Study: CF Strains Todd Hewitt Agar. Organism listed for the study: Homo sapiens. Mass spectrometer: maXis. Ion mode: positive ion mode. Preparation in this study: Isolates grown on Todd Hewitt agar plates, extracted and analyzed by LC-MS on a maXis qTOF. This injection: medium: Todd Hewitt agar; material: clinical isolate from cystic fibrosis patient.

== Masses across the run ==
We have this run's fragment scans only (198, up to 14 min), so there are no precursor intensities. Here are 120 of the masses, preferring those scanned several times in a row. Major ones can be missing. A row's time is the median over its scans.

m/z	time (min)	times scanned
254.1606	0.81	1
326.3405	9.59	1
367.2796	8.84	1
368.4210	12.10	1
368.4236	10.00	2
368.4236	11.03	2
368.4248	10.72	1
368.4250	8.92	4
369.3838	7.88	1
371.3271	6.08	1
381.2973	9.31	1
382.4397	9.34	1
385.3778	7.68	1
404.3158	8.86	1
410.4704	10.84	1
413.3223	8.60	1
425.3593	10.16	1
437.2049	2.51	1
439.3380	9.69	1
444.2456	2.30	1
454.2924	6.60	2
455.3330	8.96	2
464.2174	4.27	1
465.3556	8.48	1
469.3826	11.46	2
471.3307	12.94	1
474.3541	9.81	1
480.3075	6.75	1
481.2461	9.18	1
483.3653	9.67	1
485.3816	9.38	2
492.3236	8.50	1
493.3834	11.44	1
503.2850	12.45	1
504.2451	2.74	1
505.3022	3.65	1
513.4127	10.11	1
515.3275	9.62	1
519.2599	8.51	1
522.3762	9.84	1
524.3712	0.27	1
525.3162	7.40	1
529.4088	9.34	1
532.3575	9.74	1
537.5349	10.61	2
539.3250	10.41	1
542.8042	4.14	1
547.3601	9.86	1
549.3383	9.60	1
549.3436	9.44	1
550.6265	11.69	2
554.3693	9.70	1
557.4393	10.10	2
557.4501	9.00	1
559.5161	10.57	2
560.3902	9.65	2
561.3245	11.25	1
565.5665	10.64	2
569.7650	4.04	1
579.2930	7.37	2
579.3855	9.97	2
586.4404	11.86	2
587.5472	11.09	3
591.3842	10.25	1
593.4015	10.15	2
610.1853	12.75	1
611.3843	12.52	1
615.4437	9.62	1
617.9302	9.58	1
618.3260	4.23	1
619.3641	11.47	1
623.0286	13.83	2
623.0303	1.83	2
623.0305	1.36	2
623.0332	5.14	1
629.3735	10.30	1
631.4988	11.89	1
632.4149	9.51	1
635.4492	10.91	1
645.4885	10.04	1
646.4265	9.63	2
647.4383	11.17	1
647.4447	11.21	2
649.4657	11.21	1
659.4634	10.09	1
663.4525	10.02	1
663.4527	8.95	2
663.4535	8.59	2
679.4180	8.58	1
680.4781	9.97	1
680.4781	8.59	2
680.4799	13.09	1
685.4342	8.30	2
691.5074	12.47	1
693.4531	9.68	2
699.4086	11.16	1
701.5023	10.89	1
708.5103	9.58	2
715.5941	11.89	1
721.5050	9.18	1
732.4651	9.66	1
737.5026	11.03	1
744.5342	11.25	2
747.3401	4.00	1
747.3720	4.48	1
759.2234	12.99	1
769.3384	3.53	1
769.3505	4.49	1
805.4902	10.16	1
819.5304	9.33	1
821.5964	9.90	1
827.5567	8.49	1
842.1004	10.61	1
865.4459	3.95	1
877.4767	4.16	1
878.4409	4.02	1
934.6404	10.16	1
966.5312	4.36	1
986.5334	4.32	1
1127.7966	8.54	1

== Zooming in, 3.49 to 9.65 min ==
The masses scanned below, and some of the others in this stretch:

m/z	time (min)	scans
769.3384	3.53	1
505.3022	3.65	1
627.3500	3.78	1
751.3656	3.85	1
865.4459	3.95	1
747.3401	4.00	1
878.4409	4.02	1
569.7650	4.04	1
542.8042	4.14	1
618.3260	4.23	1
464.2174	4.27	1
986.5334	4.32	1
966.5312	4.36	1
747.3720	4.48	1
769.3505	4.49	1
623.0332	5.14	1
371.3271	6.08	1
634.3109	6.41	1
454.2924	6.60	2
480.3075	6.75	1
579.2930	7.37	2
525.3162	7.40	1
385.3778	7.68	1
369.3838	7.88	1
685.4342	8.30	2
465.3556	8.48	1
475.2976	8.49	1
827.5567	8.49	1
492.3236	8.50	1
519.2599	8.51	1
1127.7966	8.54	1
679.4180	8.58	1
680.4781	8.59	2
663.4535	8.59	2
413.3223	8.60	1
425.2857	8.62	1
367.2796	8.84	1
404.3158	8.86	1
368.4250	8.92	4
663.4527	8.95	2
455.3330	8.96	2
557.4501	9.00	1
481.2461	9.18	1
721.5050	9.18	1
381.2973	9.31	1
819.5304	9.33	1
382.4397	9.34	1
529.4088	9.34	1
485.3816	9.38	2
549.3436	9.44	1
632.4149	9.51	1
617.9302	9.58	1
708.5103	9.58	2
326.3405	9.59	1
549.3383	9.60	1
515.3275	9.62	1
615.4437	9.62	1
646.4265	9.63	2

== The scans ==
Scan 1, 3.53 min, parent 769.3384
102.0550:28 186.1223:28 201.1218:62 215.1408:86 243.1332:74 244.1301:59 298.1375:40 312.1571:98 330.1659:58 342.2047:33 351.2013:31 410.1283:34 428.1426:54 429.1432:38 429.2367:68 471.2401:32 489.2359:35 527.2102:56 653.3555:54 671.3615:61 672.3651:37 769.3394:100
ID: Losses from the precursor: H3PO4 to 671.3615. Small ions: 102.0550 C4H8NO2+.

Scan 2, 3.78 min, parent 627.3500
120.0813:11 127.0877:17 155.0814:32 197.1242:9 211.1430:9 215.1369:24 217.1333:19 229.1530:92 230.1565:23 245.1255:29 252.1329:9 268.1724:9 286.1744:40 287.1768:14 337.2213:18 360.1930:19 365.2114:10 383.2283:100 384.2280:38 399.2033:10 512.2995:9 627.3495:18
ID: [M+H]+ of C32H46N6O7; a weak lead is Isoleucine, L-prolyl-phenylalanyl-prolylglycyl-prolyl-, CCC(C)C(NC(=O)C1CCCN1C(=O)CNC(=O)C1CCCN1C(=O)C(Cc1ccccc1)NC(=O)C1CCCN1)C(=O)O or something close to it. Likely class: Polypeptides.
Fragment ions: 627.3495 C32H47N6O7+ (precursor); 399.2033 C21H27N4O4+; 383.2283 C18H31N4O5+; 286.1744 C13H24N3O4+; 252.1329 C12H18N3O3+; 229.1530 C11H21N2O3+; 217.1333 C13H17N2O+; 211.1430 C11H19N2O2+; 197.1242 C5H17N4O4+; 155.0814 C7H11N2O2+; 120.0813 C8H10N+
Possible structures for C32H46N6O7 [M+H]+ (probability): Isoleucine, L-prolyl-phenylalanyl-prolylglycyl-prolyl-, CCC(C)C(NC(=O)C1CCCN1C(=O)CNC(=O)C1CCCN1C(=O)C(Cc1ccccc1)NC(=O)C1CCCN1)C(=O)O, p=0.43; CC(C)CC(NC(=O)C1CCCN1C(=O)CNC(=O)C1CCCN1C(=O)C(Cc1ccccc1)NC(=O)C1CCCN1)C(=O)O (in silico), p=0.03; other, p=0.54

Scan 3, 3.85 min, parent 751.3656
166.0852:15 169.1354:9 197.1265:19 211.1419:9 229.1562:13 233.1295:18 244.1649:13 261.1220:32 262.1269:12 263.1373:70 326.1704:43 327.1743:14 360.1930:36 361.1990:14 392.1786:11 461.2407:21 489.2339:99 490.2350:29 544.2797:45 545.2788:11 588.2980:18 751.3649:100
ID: [M+H]+ of C38H50N6O10; a weak lead is CC(C)C(NC(=O)C1CCCN1C(=O)C(N)Cc1ccc(O)cc1)C(=O)NC(CCC(=O)O)C(=O)N1CCCC1C(=O)NC(Cc1ccccc1)C(=O)O or something close to it.
Fragment ions: 751.3649 C38H51N6O10+ (precursor); 326.1704 C15H24N3O5+; 263.1373 C14H19N2O3+; 261.1220 C14H17N2O3+; 244.1649 C11H22N3O3+; 233.1295 C13H17N2O2+; 166.0852 C9H12NO2+

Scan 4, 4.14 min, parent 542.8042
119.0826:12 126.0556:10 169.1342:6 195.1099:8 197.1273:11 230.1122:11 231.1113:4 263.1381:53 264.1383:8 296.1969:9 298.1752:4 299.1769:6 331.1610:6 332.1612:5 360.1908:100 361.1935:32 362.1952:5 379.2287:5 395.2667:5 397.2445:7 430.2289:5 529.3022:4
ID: Small ions: 169.1342 C9H17N2O+, 126.0556 C6H8NO2+.

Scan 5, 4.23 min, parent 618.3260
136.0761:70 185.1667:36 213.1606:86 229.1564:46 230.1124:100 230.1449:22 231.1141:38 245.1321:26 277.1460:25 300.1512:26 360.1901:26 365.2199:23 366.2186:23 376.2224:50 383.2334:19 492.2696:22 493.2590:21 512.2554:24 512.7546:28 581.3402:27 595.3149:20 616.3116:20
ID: Small ions: 136.0761 C8H10NO+.

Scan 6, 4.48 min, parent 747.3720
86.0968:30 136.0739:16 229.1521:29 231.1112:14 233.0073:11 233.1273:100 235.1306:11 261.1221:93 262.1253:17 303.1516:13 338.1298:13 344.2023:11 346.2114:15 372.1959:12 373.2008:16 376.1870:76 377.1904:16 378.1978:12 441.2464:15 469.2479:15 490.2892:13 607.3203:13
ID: Small ions: 86.0968 C5H12N+.

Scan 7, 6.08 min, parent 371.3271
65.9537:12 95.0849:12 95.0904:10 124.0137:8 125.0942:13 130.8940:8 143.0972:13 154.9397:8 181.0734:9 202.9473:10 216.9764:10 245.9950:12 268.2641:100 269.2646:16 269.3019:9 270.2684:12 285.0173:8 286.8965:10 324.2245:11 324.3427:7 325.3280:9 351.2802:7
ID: Best ion formula, uncertain: C21H43N2O3+.

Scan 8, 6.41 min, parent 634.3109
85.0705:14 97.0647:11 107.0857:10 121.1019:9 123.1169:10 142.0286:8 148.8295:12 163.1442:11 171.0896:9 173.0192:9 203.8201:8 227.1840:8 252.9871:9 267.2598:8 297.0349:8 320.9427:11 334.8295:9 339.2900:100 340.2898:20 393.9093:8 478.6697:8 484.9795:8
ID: Small ions: 123.1169 C9H15+, 121.1019 C9H13+, 107.0857 C8H11+.

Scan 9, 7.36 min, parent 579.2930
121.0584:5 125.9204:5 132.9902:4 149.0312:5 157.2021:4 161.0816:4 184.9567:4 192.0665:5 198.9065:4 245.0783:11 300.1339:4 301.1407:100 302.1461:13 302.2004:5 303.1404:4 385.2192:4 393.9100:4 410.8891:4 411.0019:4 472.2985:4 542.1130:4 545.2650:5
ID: Best ion formula, uncertain: C32H44NaO8+.
Fragment ions: 161.0816 C7H13O4+

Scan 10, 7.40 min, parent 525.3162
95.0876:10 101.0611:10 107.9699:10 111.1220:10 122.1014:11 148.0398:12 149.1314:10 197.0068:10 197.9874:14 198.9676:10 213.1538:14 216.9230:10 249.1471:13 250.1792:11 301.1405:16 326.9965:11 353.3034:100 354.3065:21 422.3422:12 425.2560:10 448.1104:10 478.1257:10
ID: No annotation.

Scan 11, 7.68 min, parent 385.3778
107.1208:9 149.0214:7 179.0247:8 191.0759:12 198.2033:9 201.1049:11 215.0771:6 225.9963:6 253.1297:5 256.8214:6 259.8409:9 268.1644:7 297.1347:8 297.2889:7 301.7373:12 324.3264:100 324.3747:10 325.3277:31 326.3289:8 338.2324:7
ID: [M+H]+ of C23H48N2O2; a weak lead is N,N-dimethyl-3-(octadecanoylamino)propan-1-amine oxide, CCCCCCCCCCCCCCCCCC(=O)NCCC[N+](C)(C)[O-] or something close to it. Likely class: Fatty Acyls. A better scan would help confirm this.
Fragment ions: 324.3264 C21H42NO+ loss of C2H7NO; 297.2889 C18H37N2O+ loss of C5H12O

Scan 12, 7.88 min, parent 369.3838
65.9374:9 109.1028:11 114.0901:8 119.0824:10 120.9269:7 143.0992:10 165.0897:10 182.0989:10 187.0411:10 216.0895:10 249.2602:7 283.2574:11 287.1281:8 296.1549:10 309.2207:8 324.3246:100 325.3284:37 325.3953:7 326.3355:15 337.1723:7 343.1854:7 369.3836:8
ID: Likely formula C23H48N2O ([M+H]+, ion C23H49N2O+).

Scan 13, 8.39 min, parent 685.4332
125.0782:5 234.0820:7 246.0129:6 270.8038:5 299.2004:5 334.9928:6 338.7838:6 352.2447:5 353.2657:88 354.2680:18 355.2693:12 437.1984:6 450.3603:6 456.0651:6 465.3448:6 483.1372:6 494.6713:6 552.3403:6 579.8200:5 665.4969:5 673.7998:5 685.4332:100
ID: The ion is C42H63NaO4P+. This ion alone may not settle the call.

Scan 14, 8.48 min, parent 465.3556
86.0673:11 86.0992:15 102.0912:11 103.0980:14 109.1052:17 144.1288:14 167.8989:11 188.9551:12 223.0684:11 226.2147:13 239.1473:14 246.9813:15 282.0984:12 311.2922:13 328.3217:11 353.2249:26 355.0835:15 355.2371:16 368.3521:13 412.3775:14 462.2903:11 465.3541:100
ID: Small ions: 103.0980 C3H11N4+.

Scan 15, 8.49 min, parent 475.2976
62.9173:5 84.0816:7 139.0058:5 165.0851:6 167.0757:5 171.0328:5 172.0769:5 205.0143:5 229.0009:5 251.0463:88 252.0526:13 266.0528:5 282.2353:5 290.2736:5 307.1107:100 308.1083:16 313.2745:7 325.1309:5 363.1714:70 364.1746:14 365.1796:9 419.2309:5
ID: [M+H]+ of C28H43O4P; best candidate, uncertain: bis(2,4-ditert-butylphenyl) hydrogen phosphate, CC(C)(C)c1ccc(OP(=O)(O)Oc2ccc(C(C)(C)C)cc2C(C)(C)C)c(C(C)(C)C)c1. Likely class: Organic phosphoric acids and derivatives.
Fragment ions: 419.2309 C24H36O4P+ loss of C4H8; 363.1714 C20H28O4P+ loss of C8H16; 307.1107 C16H20O4P+ loss of C12H24
Possible structures for C28H43O4P [M+H]+ (probability): bis(2,4-ditert-butylphenyl) hydrogen phosphate, CC(C)(C)c1ccc(OP(=O)(O)Oc2ccc(C(C)(C)C)cc2C(C)(C)C)c(C(C)(C)C)c1, p=0.67; other, p=0.33

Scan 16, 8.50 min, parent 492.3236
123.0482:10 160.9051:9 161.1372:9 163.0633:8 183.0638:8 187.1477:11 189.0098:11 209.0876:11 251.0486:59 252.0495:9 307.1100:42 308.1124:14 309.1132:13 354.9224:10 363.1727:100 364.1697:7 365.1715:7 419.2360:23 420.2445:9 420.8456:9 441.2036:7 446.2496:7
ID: Elutes with scan 15, and the two masses fit one molecule, C28H43O4P, as [M+H]+ there and [M+NH4]+ here. So this ion is probably C28H47NO4P+.
Fragment ions: 419.2360 C24H36O4P+ loss of C4H11N; 363.1727 C20H28O4P+ loss of C8H19N; 307.1100 C16H20O4P+ loss of C12H27N; 187.1477 C14H19+

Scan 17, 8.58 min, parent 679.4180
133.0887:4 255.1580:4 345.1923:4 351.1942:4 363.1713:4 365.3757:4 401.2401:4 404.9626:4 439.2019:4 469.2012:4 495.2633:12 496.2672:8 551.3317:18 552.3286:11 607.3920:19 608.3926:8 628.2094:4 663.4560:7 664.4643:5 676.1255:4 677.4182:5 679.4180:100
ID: Best ion formula, uncertain: C39H60NaO8+. This ion alone may not settle the call.

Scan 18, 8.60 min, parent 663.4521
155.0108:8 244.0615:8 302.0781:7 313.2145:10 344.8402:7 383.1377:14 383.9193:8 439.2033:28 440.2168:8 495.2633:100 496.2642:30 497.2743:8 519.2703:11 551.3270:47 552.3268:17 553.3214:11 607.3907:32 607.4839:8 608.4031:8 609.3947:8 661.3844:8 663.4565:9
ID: [M+H]+ of C42H63O4P; a weak lead is Tris(2,4-di-tert-butylphenyl)phosphate, CC(C)(C)c1ccc(OP(=O)(Oc2ccc(C(C)(C)C)cc2C(C)(C)C)Oc2ccc(C(C)(C)C)cc2C(C)(C)C)c(C(C)(C)C)c1 or something close to it. Likely class: Organic phosphoric acids and derivatives.
Fragment ions: 663.4565 C42H64O4P+ (precursor); 607.3907 C38H56O4P+ loss of C4H8; 551.3270 C34H48O4P+ loss of C8H16; 495.2633 C30H40O4P+ loss of C12H24; 439.2033 C26H32O4P+; 383.1377 C22H24O4P+
Possible structures for C42H63O4P [M+H]+ (probability): Tris(2,4-di-tert-butylphenyl)phosphate, CC(C)(C)c1ccc(OP(=O)(Oc2ccc(C(C)(C)C)cc2C(C)(C)C)Oc2ccc(C(C)(C)C)cc2C(C)(C)C)c(C(C)(C)C)c1, p=0.43; tris(2,3-ditert-butylphenyl) phosphate, CC(C)(C)c1cccc(OP(=O)(Oc2cccc(C(C)(C)C)c2C(C)(C)C)Oc2cccc(C(C)(C)C)c2C(C)(C)C)c1C(C)(C)C, p=0.05; tris(2,6-ditert-butylphenyl) phosphate, CC(C)(C)c1cccc(C(C)(C)C)c1OP(=O)(Oc1c(C(C)(C)C)cccc1C(C)(C)C)Oc1c(C(C)(C)C)cccc1C(C)(C)C, p=0.05; tris(2,5-ditert-butylphenyl) phosphate, CC(C)(C)c1ccc(C(C)(C)C)c(OP(=O)(Oc2cc(C(C)(C)C)ccc2C(C)(C)C)Oc2cc(C(C)(C)C)ccc2C(C)(C)C)c1, p=0.04; other, p=0.43

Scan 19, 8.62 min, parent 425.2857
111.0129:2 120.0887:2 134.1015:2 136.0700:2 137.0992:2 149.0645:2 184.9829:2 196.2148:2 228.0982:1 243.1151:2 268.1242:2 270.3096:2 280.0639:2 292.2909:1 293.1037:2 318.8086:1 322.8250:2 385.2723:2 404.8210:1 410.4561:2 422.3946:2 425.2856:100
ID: Best ion formula, uncertain: C22H42NaO6+. This ion alone may not settle the call.

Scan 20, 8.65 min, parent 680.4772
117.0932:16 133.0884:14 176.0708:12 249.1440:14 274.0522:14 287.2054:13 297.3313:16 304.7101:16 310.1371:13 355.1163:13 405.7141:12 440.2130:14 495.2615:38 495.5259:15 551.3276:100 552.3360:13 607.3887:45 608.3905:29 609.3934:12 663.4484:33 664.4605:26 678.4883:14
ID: Appears at about the same time as scan 18, and together they fit one molecule, C42H63O4P, as [M+H]+ there and [M+NH4]+ here. Likely Tris(2,4-di-tert-butylphenyl)phosphate, CC(C)(C)c1ccc(OP(=O)(Oc2ccc(C(C)(C)C)cc2C(C)(C)C)Oc2ccc(C(C)(C)C)cc2C(C)(C)C)c(C(C)(C)C)c1 (C42H63O4P, [M+NH4]+).
Fragment ions: 663.4484 C42H64O4P+ loss of NH3; 607.3887 C38H56O4P+ loss of C4H11N; 551.3276 C34H48O4P+ loss of C8H19N; 495.2615 C30H40O4P+ loss of C12H27N
Possible structures for C42H63O4P [M+NH4]+ (probability): Tris(2,4-di-tert-butylphenyl)phosphate, CC(C)(C)c1ccc(OP(=O)(Oc2ccc(C(C)(C)C)cc2C(C)(C)C)Oc2ccc(C(C)(C)C)cc2C(C)(C)C)c(C(C)(C)C)c1, p=0.71; other, p=0.29

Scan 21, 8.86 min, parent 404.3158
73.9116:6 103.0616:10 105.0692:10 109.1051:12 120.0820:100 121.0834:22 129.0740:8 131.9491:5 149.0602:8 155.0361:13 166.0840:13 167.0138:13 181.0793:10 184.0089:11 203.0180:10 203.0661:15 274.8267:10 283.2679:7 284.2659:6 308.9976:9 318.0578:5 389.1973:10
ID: The ion is C25H42NO3+.

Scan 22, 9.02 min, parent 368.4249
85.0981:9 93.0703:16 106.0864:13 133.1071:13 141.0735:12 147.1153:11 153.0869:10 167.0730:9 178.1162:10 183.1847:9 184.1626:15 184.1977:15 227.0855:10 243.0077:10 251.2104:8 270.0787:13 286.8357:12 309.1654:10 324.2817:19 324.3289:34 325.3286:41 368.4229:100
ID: Best ion formula, uncertain: C25H54N+. Some main peaks are unassigned, so the spectrum may be mixed.

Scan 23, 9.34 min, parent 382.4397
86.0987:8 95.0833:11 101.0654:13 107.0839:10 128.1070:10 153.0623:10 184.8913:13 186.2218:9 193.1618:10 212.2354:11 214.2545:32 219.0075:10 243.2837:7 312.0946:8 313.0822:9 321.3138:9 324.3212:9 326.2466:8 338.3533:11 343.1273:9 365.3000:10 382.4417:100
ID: Best ion formula, uncertain: C26H56N+.

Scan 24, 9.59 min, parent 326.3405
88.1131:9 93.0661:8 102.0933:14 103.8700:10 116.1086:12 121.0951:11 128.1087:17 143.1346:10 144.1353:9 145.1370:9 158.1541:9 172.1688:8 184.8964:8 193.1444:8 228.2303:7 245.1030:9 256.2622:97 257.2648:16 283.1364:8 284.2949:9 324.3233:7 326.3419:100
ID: [M+H]+ of C21H43NO; a weak lead is amylamine-C16:0, CCCCCCCCCCCCCCCC(=O)NCCCCC or something close to it. Likely class: Fatty Acyls.
Fragment ions: 326.3419 C21H44NO+ (precursor); 284.2949 C18H38NO+ loss of C3H6; 256.2622 C16H34NO+ loss of C5H10; 228.2303 C14H30NO+ loss of C7H14; 172.1688 C10H22NO+ loss of C11H22; 158.1541 C9H20NO+ loss of C12H24; 88.1131 C5H14N+
Possible structures for C21H43NO [M+H]+ (probability): amylamine-C16:0, CCCCCCCCCCCCCCCC(=O)NCCCCC, p=0.19; N-(3-methylbutyl)hexadecanamide, CCCCCCCCCCCCCCCC(=O)NCCC(C)C, p=0.07; other, p=0.74

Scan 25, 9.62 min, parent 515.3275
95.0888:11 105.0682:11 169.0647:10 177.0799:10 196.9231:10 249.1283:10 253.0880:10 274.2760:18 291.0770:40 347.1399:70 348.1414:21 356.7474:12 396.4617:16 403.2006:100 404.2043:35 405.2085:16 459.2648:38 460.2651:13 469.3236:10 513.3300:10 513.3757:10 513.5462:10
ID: Best ion formula, uncertain: C31H48O4P+.
Fragment ions: 459.2648 C27H40O4P+ loss of C4H8; 403.2006 C23H32O4P+ loss of C8H16; 347.1399 C19H24O4P+ loss of C12H24; 291.0770 C15H16O4P+; 249.1283 C18H17O+; 169.0647 C12H9O+; 105.0682 C8H9+

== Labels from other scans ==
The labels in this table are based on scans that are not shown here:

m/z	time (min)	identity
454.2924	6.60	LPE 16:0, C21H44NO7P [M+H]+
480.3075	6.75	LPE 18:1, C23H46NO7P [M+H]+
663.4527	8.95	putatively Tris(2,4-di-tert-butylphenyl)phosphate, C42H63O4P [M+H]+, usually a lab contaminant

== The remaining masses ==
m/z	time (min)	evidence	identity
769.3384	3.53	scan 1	unlabelled
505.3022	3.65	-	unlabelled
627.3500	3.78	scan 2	tentatively Isoleucine, L-prolyl-phenylalanyl-prolylglycyl-prolyl- or an isomer, C32H46N6O7 [M+H]+
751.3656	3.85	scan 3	tentatively CC(C)C(NC(=O)C1CCCN1C(=O)C(N)Cc1ccc(O)cc1)C(=O)NC(CCC(=O)O)C(=O)N1CCCC1C(=O)NC(Cc1ccccc1)C(=O)O or an isomer, C38H50N6O10 [M+H]+
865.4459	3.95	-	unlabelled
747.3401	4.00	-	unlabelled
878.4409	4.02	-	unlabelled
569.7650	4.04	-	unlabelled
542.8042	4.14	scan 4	unlabelled
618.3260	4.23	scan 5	unlabelled
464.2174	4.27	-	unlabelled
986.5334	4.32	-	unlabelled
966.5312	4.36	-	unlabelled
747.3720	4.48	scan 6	unlabelled
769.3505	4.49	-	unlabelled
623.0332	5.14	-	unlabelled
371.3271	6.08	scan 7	tentatively C21H43N2O3+
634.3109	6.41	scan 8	unlabelled
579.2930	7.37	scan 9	tentatively C32H44NaO8+
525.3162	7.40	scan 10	unlabelled
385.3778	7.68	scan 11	tentatively N,N-dimethyl-3-(octadecanoylamino)propan-1-amine oxide or an isomer, C23H48N2O2 [M+H]+, usually a lab contaminant
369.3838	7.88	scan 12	probably C23H48N2O [M+H]+
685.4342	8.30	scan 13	probably C42H63NaO4P+
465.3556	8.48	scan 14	unlabelled
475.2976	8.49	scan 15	tentatively bis(2,4-ditert-butylphenyl) hydrogen phosphate, C28H43O4P [M+H]+, usually a lab contaminant
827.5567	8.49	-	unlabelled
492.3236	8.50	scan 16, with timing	probably [M+NH4]+ of the molecule that gives 475.2976 (C28H43O4P), usually a lab contaminant
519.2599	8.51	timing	probably [M+2Na-H]+ of the molecule that gives 475.2976 (C28H43O4P), usually a lab contaminant
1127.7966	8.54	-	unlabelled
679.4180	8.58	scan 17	tentatively C39H60NaO8+
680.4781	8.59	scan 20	likely Tris(2,4-di-tert-butylphenyl)phosphate, C42H63O4P [M+NH4]+, usually a lab contaminant
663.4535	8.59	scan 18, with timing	probably [M+H]+ of the molecule that gives 680.4781 (likely Tris(2,4-di-tert-butylphenyl)phosphate), usually a lab contaminant
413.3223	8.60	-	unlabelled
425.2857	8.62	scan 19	tentatively C22H42NaO6+
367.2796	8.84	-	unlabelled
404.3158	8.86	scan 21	probably C25H42NO3+
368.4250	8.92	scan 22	tentatively C25H54N+ (the spectrum may be mixed)
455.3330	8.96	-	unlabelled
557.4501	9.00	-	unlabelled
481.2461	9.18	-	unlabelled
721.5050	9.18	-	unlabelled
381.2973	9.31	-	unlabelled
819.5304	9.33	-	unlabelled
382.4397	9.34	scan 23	tentatively C26H56N+
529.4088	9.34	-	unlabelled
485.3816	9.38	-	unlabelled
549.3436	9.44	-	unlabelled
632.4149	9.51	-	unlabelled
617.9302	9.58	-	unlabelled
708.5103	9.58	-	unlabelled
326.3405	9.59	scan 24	tentatively amylamine-C16:0 or an isomer, C21H43NO [M+H]+, usually a lab contaminant
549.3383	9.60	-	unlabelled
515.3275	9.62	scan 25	tentatively C31H48O4P+
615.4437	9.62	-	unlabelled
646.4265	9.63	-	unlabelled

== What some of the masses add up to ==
- At 8.49 min, 3 masses probably come from one molecule, tentatively bis(2,4-ditert-butylphenyl) hydrogen phosphate (C28H43O4P), usually a lab contaminant: 475.2976 [M+H]+, 492.3236 [M+NH4]+ and 519.2599 [M+2Na-H]+.
- At 8.59 min, 2 masses probably come from one molecule, likely Tris(2,4-di-tert-butylphenyl)phosphate (C42H63O4P), usually a lab contaminant: 680.4781 [M+NH4]+ and 663.4535 [M+H]+.